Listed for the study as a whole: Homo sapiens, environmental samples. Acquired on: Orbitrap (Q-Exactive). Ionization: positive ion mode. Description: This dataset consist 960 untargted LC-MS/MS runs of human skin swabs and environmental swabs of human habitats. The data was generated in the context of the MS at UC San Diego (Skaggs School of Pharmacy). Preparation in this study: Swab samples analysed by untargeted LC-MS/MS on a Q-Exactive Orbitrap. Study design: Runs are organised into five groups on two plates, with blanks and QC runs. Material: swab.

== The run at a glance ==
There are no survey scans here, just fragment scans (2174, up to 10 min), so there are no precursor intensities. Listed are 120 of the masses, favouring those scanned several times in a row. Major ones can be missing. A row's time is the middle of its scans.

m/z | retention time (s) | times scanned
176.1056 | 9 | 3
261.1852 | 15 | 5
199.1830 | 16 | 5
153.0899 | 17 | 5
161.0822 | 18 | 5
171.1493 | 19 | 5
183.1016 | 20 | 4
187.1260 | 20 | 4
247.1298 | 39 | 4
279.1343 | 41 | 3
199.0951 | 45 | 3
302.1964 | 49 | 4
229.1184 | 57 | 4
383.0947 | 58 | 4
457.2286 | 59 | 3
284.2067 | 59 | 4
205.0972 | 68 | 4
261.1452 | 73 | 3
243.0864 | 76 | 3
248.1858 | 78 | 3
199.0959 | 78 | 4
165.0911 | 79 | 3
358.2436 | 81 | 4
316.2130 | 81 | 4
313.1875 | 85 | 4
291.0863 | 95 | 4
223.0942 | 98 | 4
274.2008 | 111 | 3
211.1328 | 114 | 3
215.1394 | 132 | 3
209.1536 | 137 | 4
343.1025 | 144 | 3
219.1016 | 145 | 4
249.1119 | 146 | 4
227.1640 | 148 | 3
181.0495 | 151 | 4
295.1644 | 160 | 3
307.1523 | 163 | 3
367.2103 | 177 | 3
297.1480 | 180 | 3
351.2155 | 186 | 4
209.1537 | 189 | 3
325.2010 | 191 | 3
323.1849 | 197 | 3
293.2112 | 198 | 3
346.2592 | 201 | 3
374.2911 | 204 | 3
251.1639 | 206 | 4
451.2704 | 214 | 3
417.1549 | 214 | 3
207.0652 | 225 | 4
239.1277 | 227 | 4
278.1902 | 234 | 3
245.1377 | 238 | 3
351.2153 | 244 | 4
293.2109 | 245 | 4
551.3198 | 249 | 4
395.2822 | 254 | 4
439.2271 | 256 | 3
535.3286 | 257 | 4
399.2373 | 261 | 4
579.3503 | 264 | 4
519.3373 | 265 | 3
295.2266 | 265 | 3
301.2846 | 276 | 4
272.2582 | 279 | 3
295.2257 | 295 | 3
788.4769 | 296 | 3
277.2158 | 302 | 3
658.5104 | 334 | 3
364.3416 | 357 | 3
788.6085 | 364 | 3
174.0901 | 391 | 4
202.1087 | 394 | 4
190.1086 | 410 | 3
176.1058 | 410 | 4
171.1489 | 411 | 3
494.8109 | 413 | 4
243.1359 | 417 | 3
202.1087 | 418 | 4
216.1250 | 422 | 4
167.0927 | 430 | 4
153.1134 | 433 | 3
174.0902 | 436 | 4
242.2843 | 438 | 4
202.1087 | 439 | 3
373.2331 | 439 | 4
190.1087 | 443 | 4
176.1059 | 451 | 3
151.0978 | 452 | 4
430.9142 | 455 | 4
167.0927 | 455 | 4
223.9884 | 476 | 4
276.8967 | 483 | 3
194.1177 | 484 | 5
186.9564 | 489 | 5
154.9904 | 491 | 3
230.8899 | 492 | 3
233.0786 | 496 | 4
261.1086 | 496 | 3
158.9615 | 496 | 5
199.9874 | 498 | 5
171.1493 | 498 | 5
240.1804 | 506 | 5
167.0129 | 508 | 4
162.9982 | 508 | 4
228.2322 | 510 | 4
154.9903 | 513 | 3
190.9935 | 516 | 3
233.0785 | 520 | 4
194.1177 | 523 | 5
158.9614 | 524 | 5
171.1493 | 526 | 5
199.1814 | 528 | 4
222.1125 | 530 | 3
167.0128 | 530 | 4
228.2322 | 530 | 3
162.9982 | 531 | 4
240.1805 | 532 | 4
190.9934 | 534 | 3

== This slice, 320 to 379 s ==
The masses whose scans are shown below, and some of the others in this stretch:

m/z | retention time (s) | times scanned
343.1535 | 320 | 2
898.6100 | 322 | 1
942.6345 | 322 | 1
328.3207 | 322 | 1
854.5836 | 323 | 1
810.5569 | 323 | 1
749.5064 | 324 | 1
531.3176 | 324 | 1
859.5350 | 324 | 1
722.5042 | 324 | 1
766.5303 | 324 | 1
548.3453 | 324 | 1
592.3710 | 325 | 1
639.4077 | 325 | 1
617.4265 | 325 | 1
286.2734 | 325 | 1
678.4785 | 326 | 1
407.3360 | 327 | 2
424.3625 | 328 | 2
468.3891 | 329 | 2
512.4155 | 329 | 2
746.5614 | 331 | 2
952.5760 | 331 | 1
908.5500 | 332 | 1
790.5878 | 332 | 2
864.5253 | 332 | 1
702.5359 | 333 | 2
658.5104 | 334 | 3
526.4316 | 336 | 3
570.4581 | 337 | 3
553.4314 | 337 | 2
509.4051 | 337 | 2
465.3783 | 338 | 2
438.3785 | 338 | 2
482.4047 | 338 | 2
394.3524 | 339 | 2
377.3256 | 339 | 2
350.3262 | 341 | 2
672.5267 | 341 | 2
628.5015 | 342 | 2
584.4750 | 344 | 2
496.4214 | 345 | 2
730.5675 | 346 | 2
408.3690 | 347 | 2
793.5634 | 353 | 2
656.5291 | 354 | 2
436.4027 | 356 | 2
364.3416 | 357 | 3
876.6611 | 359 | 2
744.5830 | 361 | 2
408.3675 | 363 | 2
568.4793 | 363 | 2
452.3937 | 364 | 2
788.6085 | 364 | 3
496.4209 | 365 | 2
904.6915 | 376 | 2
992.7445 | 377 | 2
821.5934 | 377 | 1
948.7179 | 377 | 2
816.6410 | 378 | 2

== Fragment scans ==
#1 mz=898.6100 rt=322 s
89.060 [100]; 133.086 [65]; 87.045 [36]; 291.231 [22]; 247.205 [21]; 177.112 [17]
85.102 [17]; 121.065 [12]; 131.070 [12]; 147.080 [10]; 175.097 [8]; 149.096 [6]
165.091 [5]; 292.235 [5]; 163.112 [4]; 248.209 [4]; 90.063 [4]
Tentatively CCCCCCCCCc1ccc(OCCOCCOCCOCCOCCOCCOCCOCCOCCOCCOCCOCCOCCOCCOCCO)cc1 or a related isomer (C45H84O16, [M+NH4]+).
Annotated peaks:
m/z 291.231 C19H31O2+
m/z 247.205 C17H27O+
m/z 177.112 C8H17O4+
m/z 175.097 C8H15O4+
m/z 165.091 C10H13O2+
m/z 163.112 C11H15O+
m/z 149.096 C10H13O+
m/z 147.080 C10H11O+
m/z 133.086 C6H13O3+
m/z 131.070 C6H11O3+
m/z 121.065 C8H9O+
m/z 89.060 C4H9O2+
m/z 87.045 C4H7O2+
m/z 85.102 C6H13+
Chance of each structure for C45H84O16 [M+NH4]+:
CCCCCCCCCc1ccc(OCCOCCOCCOCCOCCOCCOCCOCCOCCOCCOCCOCCOCCOCCOCCO)cc1 (39%)
CCC(C)CCC(CC)c1ccc(OCCOCCOCCOCCOCCOCCOCCOCCOCCOCCOCCOCCOCCOCCOCCO)cc1 (4%)
something else (57%)

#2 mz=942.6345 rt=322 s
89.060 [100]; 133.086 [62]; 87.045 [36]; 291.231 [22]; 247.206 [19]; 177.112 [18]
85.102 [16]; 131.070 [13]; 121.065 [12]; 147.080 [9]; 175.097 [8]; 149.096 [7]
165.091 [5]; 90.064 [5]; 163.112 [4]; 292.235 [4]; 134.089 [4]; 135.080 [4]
Tentatively CCCCCCCCCc1ccc(OCCOCCOCCOCCOCCOCCOCCOCCOCCOCCOCCOCCOCCOCCOCCOCCO)cc1 or a related isomer (C47H88O17, [M+NH4]+).
Annotated peaks:
m/z 291.231 C19H31O2+
m/z 247.206 C17H27O+
m/z 177.112 C8H17O4+
m/z 175.097 C8H15O4+
m/z 165.091 C10H13O2+
m/z 163.112 C11H15O+
m/z 149.096 C10H13O+
m/z 147.080 C10H11O+
m/z 135.080 C9H11O+
m/z 133.086 C6H13O3+
m/z 131.070 C6H11O3+
m/z 121.065 C8H9O+
m/z 89.060 C4H9O2+
m/z 87.045 C4H7O2+
m/z 85.102 C6H13+
Chance of each structure for C47H88O17 [M+NH4]+:
CCCCCCCCCc1ccc(OCCOCCOCCOCCOCCOCCOCCOCCOCCOCCOCCOCCOCCOCCOCCOCCO)cc1 (37%)
CCCCCCC(C)(C)c1ccc(OCCOCCOCCOCCOCCOCCOCCOCCOCCOCCOCCOCCOCCOCCOCCOCCO)cc1 (7%)
CCCCCC(C)(CC)c1ccc(OCCOCCOCCOCCOCCOCCOCCOCCOCCOCCOCCOCCOCCOCCOCCOCCO)cc1 (6%)
CCCC(C)(CC(C)C)c1ccc(OCCOCCOCCOCCOCCOCCOCCOCCOCCOCCOCCOCCOCCOCCOCCOCCO)cc1 (6%)
something else (44%)

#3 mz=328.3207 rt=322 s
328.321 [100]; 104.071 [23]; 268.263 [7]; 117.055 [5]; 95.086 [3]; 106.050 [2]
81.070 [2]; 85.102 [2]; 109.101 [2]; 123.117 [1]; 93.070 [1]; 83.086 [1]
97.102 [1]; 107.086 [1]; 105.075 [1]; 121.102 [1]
Composition C20H42NO2+; not identified further. A better scan would help confirm this.
Annotated peaks:
m/z 328.321 C20H42NO2+ precursor
m/z 268.263 C17H34NO+ (C3H8O lost)
m/z 123.117 C9H15+
m/z 121.102 C9H13+
m/z 109.101 C8H13+
m/z 107.086 C8H11+
m/z 104.071 C4H10NO2+
m/z 97.102 C7H13+
m/z 95.086 C7H11+
m/z 93.070 C7H9+
m/z 85.102 C6H13+
m/z 83.086 C6H11+
m/z 81.070 C6H9+
Chance of each structure for C20H41NO2 [M+H]+:
carboxymethyl-hexadecyl-dimethylazanium, CCCCCCCCCCCCCCCC[N+](C)(C)CC(=O)[O-] (19%)
something else (81%)

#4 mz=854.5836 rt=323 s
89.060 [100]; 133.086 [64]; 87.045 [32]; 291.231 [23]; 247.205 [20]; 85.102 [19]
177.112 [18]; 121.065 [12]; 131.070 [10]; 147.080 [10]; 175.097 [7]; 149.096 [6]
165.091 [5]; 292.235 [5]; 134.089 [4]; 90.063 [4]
Tentatively CCCCCCCCCc1ccc(OCCOCCOCCOCCOCCOCCOCCOCCOCCOCCOCCOCCOCCOCCO)cc1 or a related isomer (C43H80O15, [M+NH4]+). Likely class: Phenol ethers.
Annotated peaks:
m/z 291.231 C19H31O2+
m/z 247.205 C17H27O+
m/z 177.112 C8H17O4+
m/z 175.097 C8H15O4+
m/z 165.091 C10H13O2+
m/z 149.096 C10H13O+
m/z 147.080 C10H11O+
m/z 133.086 C6H13O3+
m/z 131.070 C6H11O3+
m/z 121.065 C8H9O+
m/z 89.060 C4H9O2+
m/z 87.045 C4H7O2+
m/z 85.102 C6H13+
Chance of each structure for C43H80O15 [M+NH4]+:
CCCCCCCCCc1ccc(OCCOCCOCCOCCOCCOCCOCCOCCOCCOCCOCCOCCOCCOCCO)cc1 (33%)
CCC(C)CCC(CC)c1ccc(OCCOCCOCCOCCOCCOCCOCCOCCOCCOCCOCCOCCOCCOCCO)cc1 (6%)
CCCCCCC(C)(C)c1ccc(OCCOCCOCCOCCOCCOCCOCCOCCOCCOCCOCCOCCOCCOCCO)cc1 (4%)
something else (57%)

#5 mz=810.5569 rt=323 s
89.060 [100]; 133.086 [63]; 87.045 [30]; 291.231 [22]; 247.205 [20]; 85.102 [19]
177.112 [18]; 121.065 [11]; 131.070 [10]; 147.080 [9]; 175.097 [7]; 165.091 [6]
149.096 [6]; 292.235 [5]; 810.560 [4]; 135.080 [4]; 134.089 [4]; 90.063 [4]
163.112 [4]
Tentatively CCCCCCCCCc1ccc(OCCOCCOCCOCCOCCOCCOCCOCCOCCOCCOCCOCCOCCO)cc1 or a related isomer (C41H76O14, [M+NH4]+).
Annotated peaks:
m/z 810.560 C41H80NO14+ precursor
m/z 291.231 C19H31O2+
m/z 247.205 C17H27O+
m/z 177.112 C8H17O4+
m/z 175.097 C8H15O4+
m/z 165.091 C10H13O2+
m/z 163.112 C11H15O+
m/z 149.096 C10H13O+
m/z 147.080 C10H11O+
m/z 135.080 C9H11O+
m/z 133.086 C6H13O3+
m/z 131.070 C6H11O3+
m/z 121.065 C8H9O+
m/z 89.060 C4H9O2+
m/z 87.045 C4H7O2+
m/z 85.102 C6H13+
Chance of each structure for C41H76O14 [M+NH4]+:
CCCCCCCCCc1ccc(OCCOCCOCCOCCOCCOCCOCCOCCOCCOCCOCCOCCOCCO)cc1 (23%)
CCCCCCC(C)(C)c1ccc(OCCOCCOCCOCCOCCOCCOCCOCCOCCOCCOCCOCCOCCO)cc1 (5%)
CCC(C)CCC(CC)c1ccc(OCCOCCOCCOCCOCCOCCOCCOCCOCCOCCOCCOCCOCCO)cc1 (5%)
CCCCCC(C)(CC)c1ccc(OCCOCCOCCOCCOCCOCCOCCOCCOCCOCCOCCOCCOCCO)cc1 (3%)
something else (64%)

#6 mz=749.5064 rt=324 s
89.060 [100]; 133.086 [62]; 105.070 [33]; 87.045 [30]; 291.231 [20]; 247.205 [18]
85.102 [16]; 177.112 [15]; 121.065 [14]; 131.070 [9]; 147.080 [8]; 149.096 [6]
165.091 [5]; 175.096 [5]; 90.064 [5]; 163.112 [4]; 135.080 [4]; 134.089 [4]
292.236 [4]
Tentatively CCCCCCCCCc1ccc(OCCOCCOCCOCCOCCOCCOCCOCCOCCOCCOCCOCCO)cc1 or a related isomer (C39H72O13, [M+H]+).
Annotated peaks:
m/z 291.231 C19H31O2+
m/z 247.205 C17H27O+
m/z 177.112 C8H17O4+
m/z 175.096 C8H15O4+
m/z 165.091 C10H13O2+
m/z 163.112 C11H15O+
m/z 149.096 C10H13O+
m/z 147.080 C10H11O+
m/z 135.080 C9H11O+
m/z 133.086 C6H13O3+
m/z 131.070 C6H11O3+
m/z 121.065 C8H9O+
m/z 105.070 C8H9+
m/z 89.060 C4H9O2+
m/z 87.045 C4H7O2+
m/z 85.102 C6H13+
Chance of each structure for C39H72O13 [M+H]+:
CCCCCCCCCc1ccc(OCCOCCOCCOCCOCCOCCOCCOCCOCCOCCOCCOCCO)cc1 (38%)
something else (62%)

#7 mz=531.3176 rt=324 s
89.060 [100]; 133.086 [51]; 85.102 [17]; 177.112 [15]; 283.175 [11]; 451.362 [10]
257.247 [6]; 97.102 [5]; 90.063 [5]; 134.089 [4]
Tentatively CCCCCCCCCCCCOCCOCCOCCOCCOCCOCCOS(=O)(=O)O or a related isomer (C24H50O10S, [M+H]+).
Annotated peaks:
m/z 451.362 C24H51O7+ (SO3 lost)
m/z 283.175 C12H27O7+
m/z 257.247 C16H33O2+
m/z 177.112 C8H17O4+
m/z 133.086 C6H13O3+
m/z 97.102 C7H13+
m/z 89.060 C4H9O2+
m/z 85.102 C6H13+

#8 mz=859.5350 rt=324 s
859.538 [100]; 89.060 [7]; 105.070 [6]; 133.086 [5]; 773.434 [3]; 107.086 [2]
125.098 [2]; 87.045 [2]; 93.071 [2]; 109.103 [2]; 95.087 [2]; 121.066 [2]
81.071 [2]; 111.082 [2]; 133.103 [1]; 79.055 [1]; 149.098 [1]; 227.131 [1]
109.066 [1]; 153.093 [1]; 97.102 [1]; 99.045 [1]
Tentative composition C43H80NaO15+. This ion alone may not settle the call.

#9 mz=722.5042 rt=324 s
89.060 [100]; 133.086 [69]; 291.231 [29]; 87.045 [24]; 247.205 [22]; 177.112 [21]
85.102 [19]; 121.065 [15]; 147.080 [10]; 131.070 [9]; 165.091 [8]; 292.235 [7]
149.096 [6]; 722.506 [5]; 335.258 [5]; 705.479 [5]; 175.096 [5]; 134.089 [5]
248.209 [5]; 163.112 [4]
Tentatively CCCCCCCCCc1ccc(OCCOCCOCCOCCOCCOCCOCCOCCOCCOCCOCCO)cc1 or a related isomer (C37H68O12, [M+NH4]+). Likely class: Phenol ethers.
Annotated peaks:
m/z 722.506 C37H72NO12+ precursor
m/z 705.479 C37H69O12+ (NH3 lost)
m/z 335.258 C21H35O3+
m/z 291.231 C19H31O2+
m/z 247.205 C17H27O+
m/z 177.112 C8H17O4+
m/z 175.096 C8H15O4+
m/z 165.091 C10H13O2+
m/z 163.112 C11H15O+
m/z 149.096 C10H13O+
m/z 147.080 C10H11O+
m/z 133.086 C6H13O3+
m/z 131.070 C6H11O3+
m/z 121.065 C8H9O+
m/z 89.060 C4H9O2+
m/z 87.045 C4H7O2+
m/z 85.102 C6H13+
Chance of each structure for C37H68O12 [M+NH4]+:
CCCCCCCCCc1ccc(OCCOCCOCCOCCOCCOCCOCCOCCOCCOCCOCCO)cc1 (37%)
CCCCCCC(C)(C)c1ccc(OCCOCCOCCOCCOCCOCCOCCOCCOCCOCCOCCO)cc1 (11%)
CCC(C)CCC(CC)c1ccc(OCCOCCOCCOCCOCCOCCOCCOCCOCCOCCOCCO)cc1 (6%)
something else (46%)

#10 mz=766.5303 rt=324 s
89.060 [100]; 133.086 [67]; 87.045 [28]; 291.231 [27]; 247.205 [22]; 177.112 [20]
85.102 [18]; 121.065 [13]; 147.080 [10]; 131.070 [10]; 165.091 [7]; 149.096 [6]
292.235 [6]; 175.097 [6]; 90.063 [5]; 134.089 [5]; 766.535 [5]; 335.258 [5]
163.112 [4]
Comes out with scan 6, and together they fit one molecule, C39H72O13, as [M+H]+ there and [M+NH4]+ here. Tentatively CCCCCCCCCc1ccc(OCCOCCOCCOCCOCCOCCOCCOCCOCCOCCOCCOCCO)cc1 or a related isomer (C39H72O13, [M+NH4]+).
Annotated peaks:
m/z 766.535 C39H76NO13+ precursor
m/z 335.258 C21H35O3+
m/z 291.231 C19H31O2+
m/z 247.205 C17H27O+
m/z 177.112 C8H17O4+
m/z 175.097 C8H15O4+
m/z 165.091 C10H13O2+
m/z 163.112 C11H15O+
m/z 149.096 C10H13O+
m/z 147.080 C10H11O+
m/z 133.086 C6H13O3+
m/z 131.070 C6H11O3+
m/z 121.065 C8H9O+
m/z 89.060 C4H9O2+
m/z 87.045 C4H7O2+
m/z 85.102 C6H13+
Chance of each structure for C39H72O13 [M+NH4]+:
CCCCCCCCCc1ccc(OCCOCCOCCOCCOCCOCCOCCOCCOCCOCCOCCOCCO)cc1 (33%)
CCCCCCC(C)(C)c1ccc(OCCOCCOCCOCCOCCOCCOCCOCCOCCOCCOCCOCCO)cc1 (4%)
something else (63%)

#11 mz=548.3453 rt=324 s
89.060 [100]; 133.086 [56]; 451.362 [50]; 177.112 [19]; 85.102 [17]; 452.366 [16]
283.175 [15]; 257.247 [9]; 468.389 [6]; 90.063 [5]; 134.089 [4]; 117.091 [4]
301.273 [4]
Comes out with scan 7, and together they fit one molecule, C24H50O10S, as [M+H]+ there and [M+NH4]+ here. Tentatively CCCCCCCCCCCCOCCOCCOCCOCCOCCOCCOS(=O)(=O)O or a related isomer (C24H50O10S, [M+NH4]+). Likely class: Organic sulfuric acids and derivatives.
Annotated peaks:
m/z 451.362 C24H51O7+ (H3NO3S lost)
m/z 301.273 C18H37O3+
m/z 283.175 C12H27O7+
m/z 257.247 C16H33O2+
m/z 177.112 C8H17O4+
m/z 133.086 C6H13O3+
m/z 117.091 C6H13O2+
m/z 89.060 C4H9O2+
m/z 85.102 C6H13+

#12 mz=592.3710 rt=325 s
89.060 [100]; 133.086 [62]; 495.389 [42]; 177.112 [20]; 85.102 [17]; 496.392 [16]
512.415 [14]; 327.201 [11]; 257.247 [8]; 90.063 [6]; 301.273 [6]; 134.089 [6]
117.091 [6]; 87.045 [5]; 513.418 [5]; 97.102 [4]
Tentatively CCCCCCCCCCCCOCCOCCOCCOCCOCCOCCOCCOS(=O)(=O)O or a related isomer (C26H54O11S, [M+NH4]+).
Annotated peaks:
m/z 495.389 C26H55O8+ (H3NO3S lost)
m/z 327.201 C14H31O8+
m/z 301.273 C18H37O3+
m/z 257.247 C16H33O2+
m/z 177.112 C8H17O4+
m/z 133.086 C6H13O3+
m/z 117.091 C6H13O2+
m/z 97.102 C7H13+
m/z 89.060 C4H9O2+
m/z 87.045 C4H7O2+
m/z 85.102 C6H13+

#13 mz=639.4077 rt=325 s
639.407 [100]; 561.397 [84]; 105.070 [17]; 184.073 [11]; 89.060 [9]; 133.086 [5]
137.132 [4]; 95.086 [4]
Composition C33H60NaO10+; not identified further. A better scan would help confirm this.

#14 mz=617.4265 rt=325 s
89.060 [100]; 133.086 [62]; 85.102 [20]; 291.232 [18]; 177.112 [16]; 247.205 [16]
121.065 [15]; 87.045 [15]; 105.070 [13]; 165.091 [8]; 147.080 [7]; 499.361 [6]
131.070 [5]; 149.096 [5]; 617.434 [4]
Likely Nonoxynol-9, CCCCCCCCCc1ccc(OCCOCCOCCOCCOCCOCCOCCOCCOCCO)cc1 or a close isomer (C33H60O10, [M+H]+).
Annotated peaks:
m/z 291.232 C19H31O2+
m/z 247.205 C17H27O+
m/z 177.112 C8H17O4+
m/z 165.091 C10H13O2+
m/z 149.096 C10H13O+
m/z 147.080 C10H11O+
m/z 133.086 C6H13O3+
m/z 131.070 C6H11O3+
m/z 121.065 C8H9O+
m/z 105.070 C8H9+
m/z 89.060 C4H9O2+
m/z 87.045 C4H7O2+
m/z 85.102 C6H13+
Chance of each structure for C33H60O10 [M+H]+:
Nonoxynol-9, CCCCCCCCCc1ccc(OCCOCCOCCOCCOCCOCCOCCOCCOCCO)cc1 (49%)
CCC(C)CCC(CC)c1ccc(OCCOCCOCCOCCOCCOCCOCCOCCOCCO)cc1 (10%)
CCCCCCCCCc1ccccc1OCCOCCOCCOCCOCCOCCOCCOCCOCCO (6%)
CCC(C)CC(C)(CC)c1ccc(OCCOCCOCCOCCOCCOCCOCCOCCOCCO)cc1 (4%)
something else (31%)

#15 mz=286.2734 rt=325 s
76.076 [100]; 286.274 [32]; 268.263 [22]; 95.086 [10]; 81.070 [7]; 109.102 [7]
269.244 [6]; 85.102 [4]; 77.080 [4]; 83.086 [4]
Tentatively N-(2-hydroxypropyl)tetradecanamide, CCCCCCCCCCCCCC(=O)NCC(C)O or a related isomer (C17H35NO2, [M+H]+). Likely class: Fatty Acyls.
Annotated peaks:
m/z 286.274 C17H36NO2+ precursor
m/z 268.263 C17H34NO+ (H2O lost)
m/z 109.102 C8H13+
m/z 95.086 C7H11+
m/z 85.102 C6H13+
m/z 83.086 C6H11+
m/z 81.070 C6H9+
m/z 76.076 C3H10NO+

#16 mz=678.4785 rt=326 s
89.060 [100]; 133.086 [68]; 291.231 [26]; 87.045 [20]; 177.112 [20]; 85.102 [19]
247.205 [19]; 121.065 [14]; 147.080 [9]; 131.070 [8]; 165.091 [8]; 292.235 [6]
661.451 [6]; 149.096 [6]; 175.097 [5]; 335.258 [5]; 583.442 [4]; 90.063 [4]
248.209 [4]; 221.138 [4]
Tentatively CCCCCCCCCc1ccc(OCCOCCOCCOCCOCCOCCOCCOCCOCCOCCO)cc1 or a related isomer (C35H64O11, [M+NH4]+). Likely class: Phenol ethers.
Annotated peaks:
m/z 661.451 C35H65O11+ (NH3 lost)
m/z 583.442 C30H63O10+ (C5H5NO lost)
m/z 335.258 C21H35O3+
m/z 291.231 C19H31O2+
m/z 247.205 C17H27O+
m/z 221.138 C10H21O5+
m/z 177.112 C8H17O4+
m/z 175.097 C8H15O4+
m/z 165.091 C10H13O2+
m/z 149.096 C10H13O+
m/z 147.080 C10H11O+
m/z 133.086 C6H13O3+
m/z 131.070 C6H11O3+
m/z 121.065 C8H9O+
m/z 89.060 C4H9O2+
m/z 87.045 C4H7O2+
m/z 85.102 C6H13+
Chance of each structure for C35H64O11 [M+NH4]+:
CCCCCCCCCc1ccc(OCCOCCOCCOCCOCCOCCOCCOCCOCCOCCO)cc1 (18%)
CCCCCCC(C)(C)c1ccc(OCCOCCOCCOCCOCCOCCOCCOCCOCCOCCO)cc1 (14%)
CC(C)CC(C)CC(C)c1ccc(OCCOCCOCCOCCOCCOCCOCCOCCOCCOCCO)cc1 (6%)
something else (62%)

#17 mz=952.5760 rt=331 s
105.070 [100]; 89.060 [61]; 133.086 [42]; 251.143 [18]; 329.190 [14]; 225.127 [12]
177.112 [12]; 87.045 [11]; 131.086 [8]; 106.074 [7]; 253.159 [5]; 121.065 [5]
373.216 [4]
Small ions: 133.086 C6H13O3+, 131.086 C10H11+, 105.070 C8H9+, 89.060 C4H9O2+, 87.045 C4H7O2+. Commonly read as 133.086 (polyethylene glycol unit), 89.060 (polyethylene glycol unit), though other structures fit.

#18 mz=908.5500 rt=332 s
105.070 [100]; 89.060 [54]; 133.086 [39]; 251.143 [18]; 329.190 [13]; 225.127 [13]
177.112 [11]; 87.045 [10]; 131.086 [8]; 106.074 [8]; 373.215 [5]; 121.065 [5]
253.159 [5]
Small ions: 133.086 C6H13O3+, 131.086 C10H11+, 105.070 C8H9+, 89.060 C4H9O2+, 87.045 C4H7O2+. Commonly read as 133.086 (polyethylene glycol unit), 89.060 (polyethylene glycol unit), though other structures fit.

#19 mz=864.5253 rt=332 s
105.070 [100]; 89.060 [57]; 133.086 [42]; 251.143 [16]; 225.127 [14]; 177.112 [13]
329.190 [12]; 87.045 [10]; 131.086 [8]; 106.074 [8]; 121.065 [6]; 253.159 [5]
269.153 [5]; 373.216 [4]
Small ions: 133.086 C6H13O3+, 131.086 C10H11+, 121.065 C8H9O+, 105.070 C8H9+, 89.060 C4H9O2+, 87.045 C4H7O2+. Commonly read as 133.086 (polyethylene glycol unit), 89.060 (polyethylene glycol unit), though other structures fit.

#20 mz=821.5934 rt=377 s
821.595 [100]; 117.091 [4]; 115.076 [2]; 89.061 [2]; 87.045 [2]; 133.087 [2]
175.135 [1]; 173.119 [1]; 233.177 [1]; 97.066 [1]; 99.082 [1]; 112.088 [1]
Tentative composition C42H86NaO13+. This ion alone may not settle the call.

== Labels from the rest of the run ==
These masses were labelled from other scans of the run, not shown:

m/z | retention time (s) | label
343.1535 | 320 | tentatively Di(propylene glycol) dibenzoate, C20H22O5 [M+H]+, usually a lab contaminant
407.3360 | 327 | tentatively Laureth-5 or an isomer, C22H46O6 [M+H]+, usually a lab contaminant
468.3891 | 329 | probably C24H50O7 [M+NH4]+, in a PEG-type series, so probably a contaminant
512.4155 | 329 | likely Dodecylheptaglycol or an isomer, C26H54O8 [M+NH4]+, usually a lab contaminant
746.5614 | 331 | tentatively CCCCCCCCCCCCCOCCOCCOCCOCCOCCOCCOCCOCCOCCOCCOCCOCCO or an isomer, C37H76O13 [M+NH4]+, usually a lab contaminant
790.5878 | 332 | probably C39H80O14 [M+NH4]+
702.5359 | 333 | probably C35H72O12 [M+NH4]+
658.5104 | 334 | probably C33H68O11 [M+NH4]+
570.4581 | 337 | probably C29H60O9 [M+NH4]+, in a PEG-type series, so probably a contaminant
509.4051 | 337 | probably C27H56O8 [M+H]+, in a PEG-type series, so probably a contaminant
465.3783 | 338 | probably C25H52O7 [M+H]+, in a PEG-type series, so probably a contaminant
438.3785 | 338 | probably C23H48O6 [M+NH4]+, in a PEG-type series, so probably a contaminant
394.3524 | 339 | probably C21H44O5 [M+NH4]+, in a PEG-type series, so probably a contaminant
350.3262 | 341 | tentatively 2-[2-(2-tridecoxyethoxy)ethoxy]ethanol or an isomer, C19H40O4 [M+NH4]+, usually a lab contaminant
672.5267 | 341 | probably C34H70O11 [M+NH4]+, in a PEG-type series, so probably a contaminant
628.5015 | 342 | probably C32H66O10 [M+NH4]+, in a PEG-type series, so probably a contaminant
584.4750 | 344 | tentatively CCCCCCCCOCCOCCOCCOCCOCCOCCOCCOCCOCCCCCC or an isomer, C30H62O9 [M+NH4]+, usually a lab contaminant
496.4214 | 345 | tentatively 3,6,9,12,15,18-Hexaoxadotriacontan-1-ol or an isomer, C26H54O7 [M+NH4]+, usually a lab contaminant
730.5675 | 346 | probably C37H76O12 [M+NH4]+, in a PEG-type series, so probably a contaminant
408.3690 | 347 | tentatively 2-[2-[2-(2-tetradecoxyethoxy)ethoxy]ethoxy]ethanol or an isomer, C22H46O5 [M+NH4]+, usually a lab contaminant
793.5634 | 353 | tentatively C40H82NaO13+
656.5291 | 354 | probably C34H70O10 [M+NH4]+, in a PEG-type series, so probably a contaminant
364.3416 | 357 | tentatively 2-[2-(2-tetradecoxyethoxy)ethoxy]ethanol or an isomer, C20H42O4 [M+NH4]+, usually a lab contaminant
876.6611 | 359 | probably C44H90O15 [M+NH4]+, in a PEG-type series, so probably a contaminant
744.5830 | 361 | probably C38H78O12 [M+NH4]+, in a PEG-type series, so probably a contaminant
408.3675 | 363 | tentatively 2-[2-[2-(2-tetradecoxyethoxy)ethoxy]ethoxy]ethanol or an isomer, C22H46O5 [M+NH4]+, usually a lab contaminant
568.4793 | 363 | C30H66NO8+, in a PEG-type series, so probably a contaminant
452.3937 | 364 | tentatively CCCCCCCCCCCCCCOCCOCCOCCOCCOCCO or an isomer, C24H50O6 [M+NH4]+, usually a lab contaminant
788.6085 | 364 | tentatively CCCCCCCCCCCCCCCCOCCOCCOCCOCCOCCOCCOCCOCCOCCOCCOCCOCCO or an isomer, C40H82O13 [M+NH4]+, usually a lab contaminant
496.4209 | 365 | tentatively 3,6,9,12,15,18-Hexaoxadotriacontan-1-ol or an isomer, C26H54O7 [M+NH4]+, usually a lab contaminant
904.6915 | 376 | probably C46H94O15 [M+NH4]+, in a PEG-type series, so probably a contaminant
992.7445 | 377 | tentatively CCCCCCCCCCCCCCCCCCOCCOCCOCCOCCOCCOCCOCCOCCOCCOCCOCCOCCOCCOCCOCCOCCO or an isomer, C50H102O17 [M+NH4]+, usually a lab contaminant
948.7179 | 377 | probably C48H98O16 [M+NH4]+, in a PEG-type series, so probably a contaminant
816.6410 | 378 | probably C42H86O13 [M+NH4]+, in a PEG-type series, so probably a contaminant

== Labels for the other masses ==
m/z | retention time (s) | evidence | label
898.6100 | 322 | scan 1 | tentatively CCCCCCCCCc1ccc(OCCOCCOCCOCCOCCOCCOCCOCCOCCOCCOCCOCCOCCOCCOCCO)cc1 or an isomer, C45H84O16 [M+NH4]+, usually a lab contaminant
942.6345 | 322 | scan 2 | tentatively CCCCCCCCCc1ccc(OCCOCCOCCOCCOCCOCCOCCOCCOCCOCCOCCOCCOCCOCCOCCOCCO)cc1 or an isomer, C47H88O17 [M+NH4]+, usually a lab contaminant
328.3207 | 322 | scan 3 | probably C20H42NO2+
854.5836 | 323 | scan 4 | tentatively CCCCCCCCCc1ccc(OCCOCCOCCOCCOCCOCCOCCOCCOCCOCCOCCOCCOCCOCCO)cc1 or an isomer, C43H80O15 [M+NH4]+, usually a lab contaminant
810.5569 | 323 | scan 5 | tentatively CCCCCCCCCc1ccc(OCCOCCOCCOCCOCCOCCOCCOCCOCCOCCOCCOCCOCCO)cc1 or an isomer, C41H76O14 [M+NH4]+, usually a lab contaminant
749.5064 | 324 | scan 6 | tentatively CCCCCCCCCc1ccc(OCCOCCOCCOCCOCCOCCOCCOCCOCCOCCOCCOCCO)cc1 or an isomer, C39H72O13 [M+H]+, usually a lab contaminant
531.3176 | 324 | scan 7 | tentatively CCCCCCCCCCCCOCCOCCOCCOCCOCCOCCOS(=O)(=O)O or an isomer, C24H50O10S [M+H]+, usually a lab contaminant
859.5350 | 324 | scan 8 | tentatively C43H80NaO15+
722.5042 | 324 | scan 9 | tentatively CCCCCCCCCc1ccc(OCCOCCOCCOCCOCCOCCOCCOCCOCCOCCOCCO)cc1 or an isomer, C37H68O12 [M+NH4]+, usually a lab contaminant
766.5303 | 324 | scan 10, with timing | probably [M+NH4]+ of the molecule that gives 749.5064 (C39H72O13), usually a lab contaminant
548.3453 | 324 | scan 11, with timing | probably [M+NH4]+ of the molecule that gives 531.3176 (tentatively CCCCCCCCCCCCOCCOCCOCCOCCOCCOCCOS(=O)(=O)O or an isomer), usually a lab contaminant
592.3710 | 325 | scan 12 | tentatively CCCCCCCCCCCCOCCOCCOCCOCCOCCOCCOCCOS(=O)(=O)O or an isomer, C26H54O11S [M+NH4]+, usually a lab contaminant
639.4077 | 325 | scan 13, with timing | probably [M+Na]+ of the molecule that gives 617.4265 (likely Nonoxynol-9 or an isomer), usually a lab contaminant
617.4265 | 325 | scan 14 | likely Nonoxynol-9 or an isomer, C33H60O10 [M+H]+, usually a lab contaminant
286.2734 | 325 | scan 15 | tentatively N-(2-hydroxypropyl)tetradecanamide or an isomer, C17H35NO2 [M+H]+, usually a lab contaminant
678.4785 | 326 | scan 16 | tentatively CCCCCCCCCc1ccc(OCCOCCOCCOCCOCCOCCOCCOCCOCCOCCO)cc1 or an isomer, C35H64O11 [M+NH4]+, usually a lab contaminant
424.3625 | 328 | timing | probably [M+NH4]+ of the molecule that gives 407.3360 (tentatively Laureth-5 or an isomer), usually a lab contaminant
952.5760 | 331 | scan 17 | unknown
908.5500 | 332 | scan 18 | unknown
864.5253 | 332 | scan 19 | unknown
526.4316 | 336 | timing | probably [M+NH4]+ of the molecule that gives 509.4051 (C27H56O8), in a PEG-type series, so probably a contaminant
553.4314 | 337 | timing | probably [M+H]+ of the molecule that gives 570.4581 (C29H60O9), in a PEG-type series, so probably a contaminant
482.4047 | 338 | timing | probably [M+NH4]+ of the molecule that gives 465.3783 (C25H52O7), in a PEG-type series, so probably a contaminant
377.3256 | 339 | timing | probably [M+H]+ of the molecule that gives 394.3524 (C21H44O5), in a PEG-type series, so probably a contaminant
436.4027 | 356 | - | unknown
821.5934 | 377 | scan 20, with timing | probably [M+Na]+ of the molecule that gives 816.6410 (C42H86O13), in a PEG-type series, so probably a contaminant

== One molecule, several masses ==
- At 324 s, 2 masses probably come from one molecule, tentatively CCCCCCCCCc1ccc(OCCOCCOCCOCCOCCOCCOCCOCCOCCOCCOCCOCCO)cc1 or an isomer (C39H72O13), usually a lab contaminant: 749.5064 [M+H]+ and 766.5303 [M+NH4]+.
- At 324 s, 2 masses probably come from one molecule, tentatively CCCCCCCCCCCCOCCOCCOCCOCCOCCOCCOS(=O)(=O)O or an isomer (C24H50O10S), usually a lab contaminant: 531.3176 [M+H]+ and 548.3453 [M+NH4]+.
- At 325 s, 2 masses probably come from one molecule, likely Nonoxynol-9 or an isomer (C33H60O10), usually a lab contaminant: 617.4265 [M+H]+ and 639.4077 [M+Na]+.
- At 327 s, 2 masses probably come from one molecule, tentatively Laureth-5 or an isomer (C22H46O6), usually a lab contaminant: 407.3360 [M+H]+ and 424.3625 [M+NH4]+.
- At 337 s, 2 masses probably come from one molecule, C29H60O9, in a PEG-type series, so probably a contaminant: 570.4581 [M+NH4]+ and 553.4314 [M+H]+.
- At 337 s, 2 masses probably come from one molecule, C27H56O8, in a PEG-type series, so probably a contaminant: 509.4051 [M+H]+ and 526.4316 [M+NH4]+.
- At 338 s, 2 masses probably come from one molecule, C25H52O7, in a PEG-type series, so probably a contaminant: 465.3783 [M+H]+ and 482.4047 [M+NH4]+.
- At 339 s, 2 masses probably come from one molecule, C21H44O5, in a PEG-type series, so probably a contaminant: 394.3524 [M+NH4]+ and 377.3256 [M+H]+.
- At 378 s, 2 masses probably come from one molecule, C42H86O13, in a PEG-type series, so probably a contaminant: 816.6410 [M+NH4]+ and 821.5934 [M+Na]+.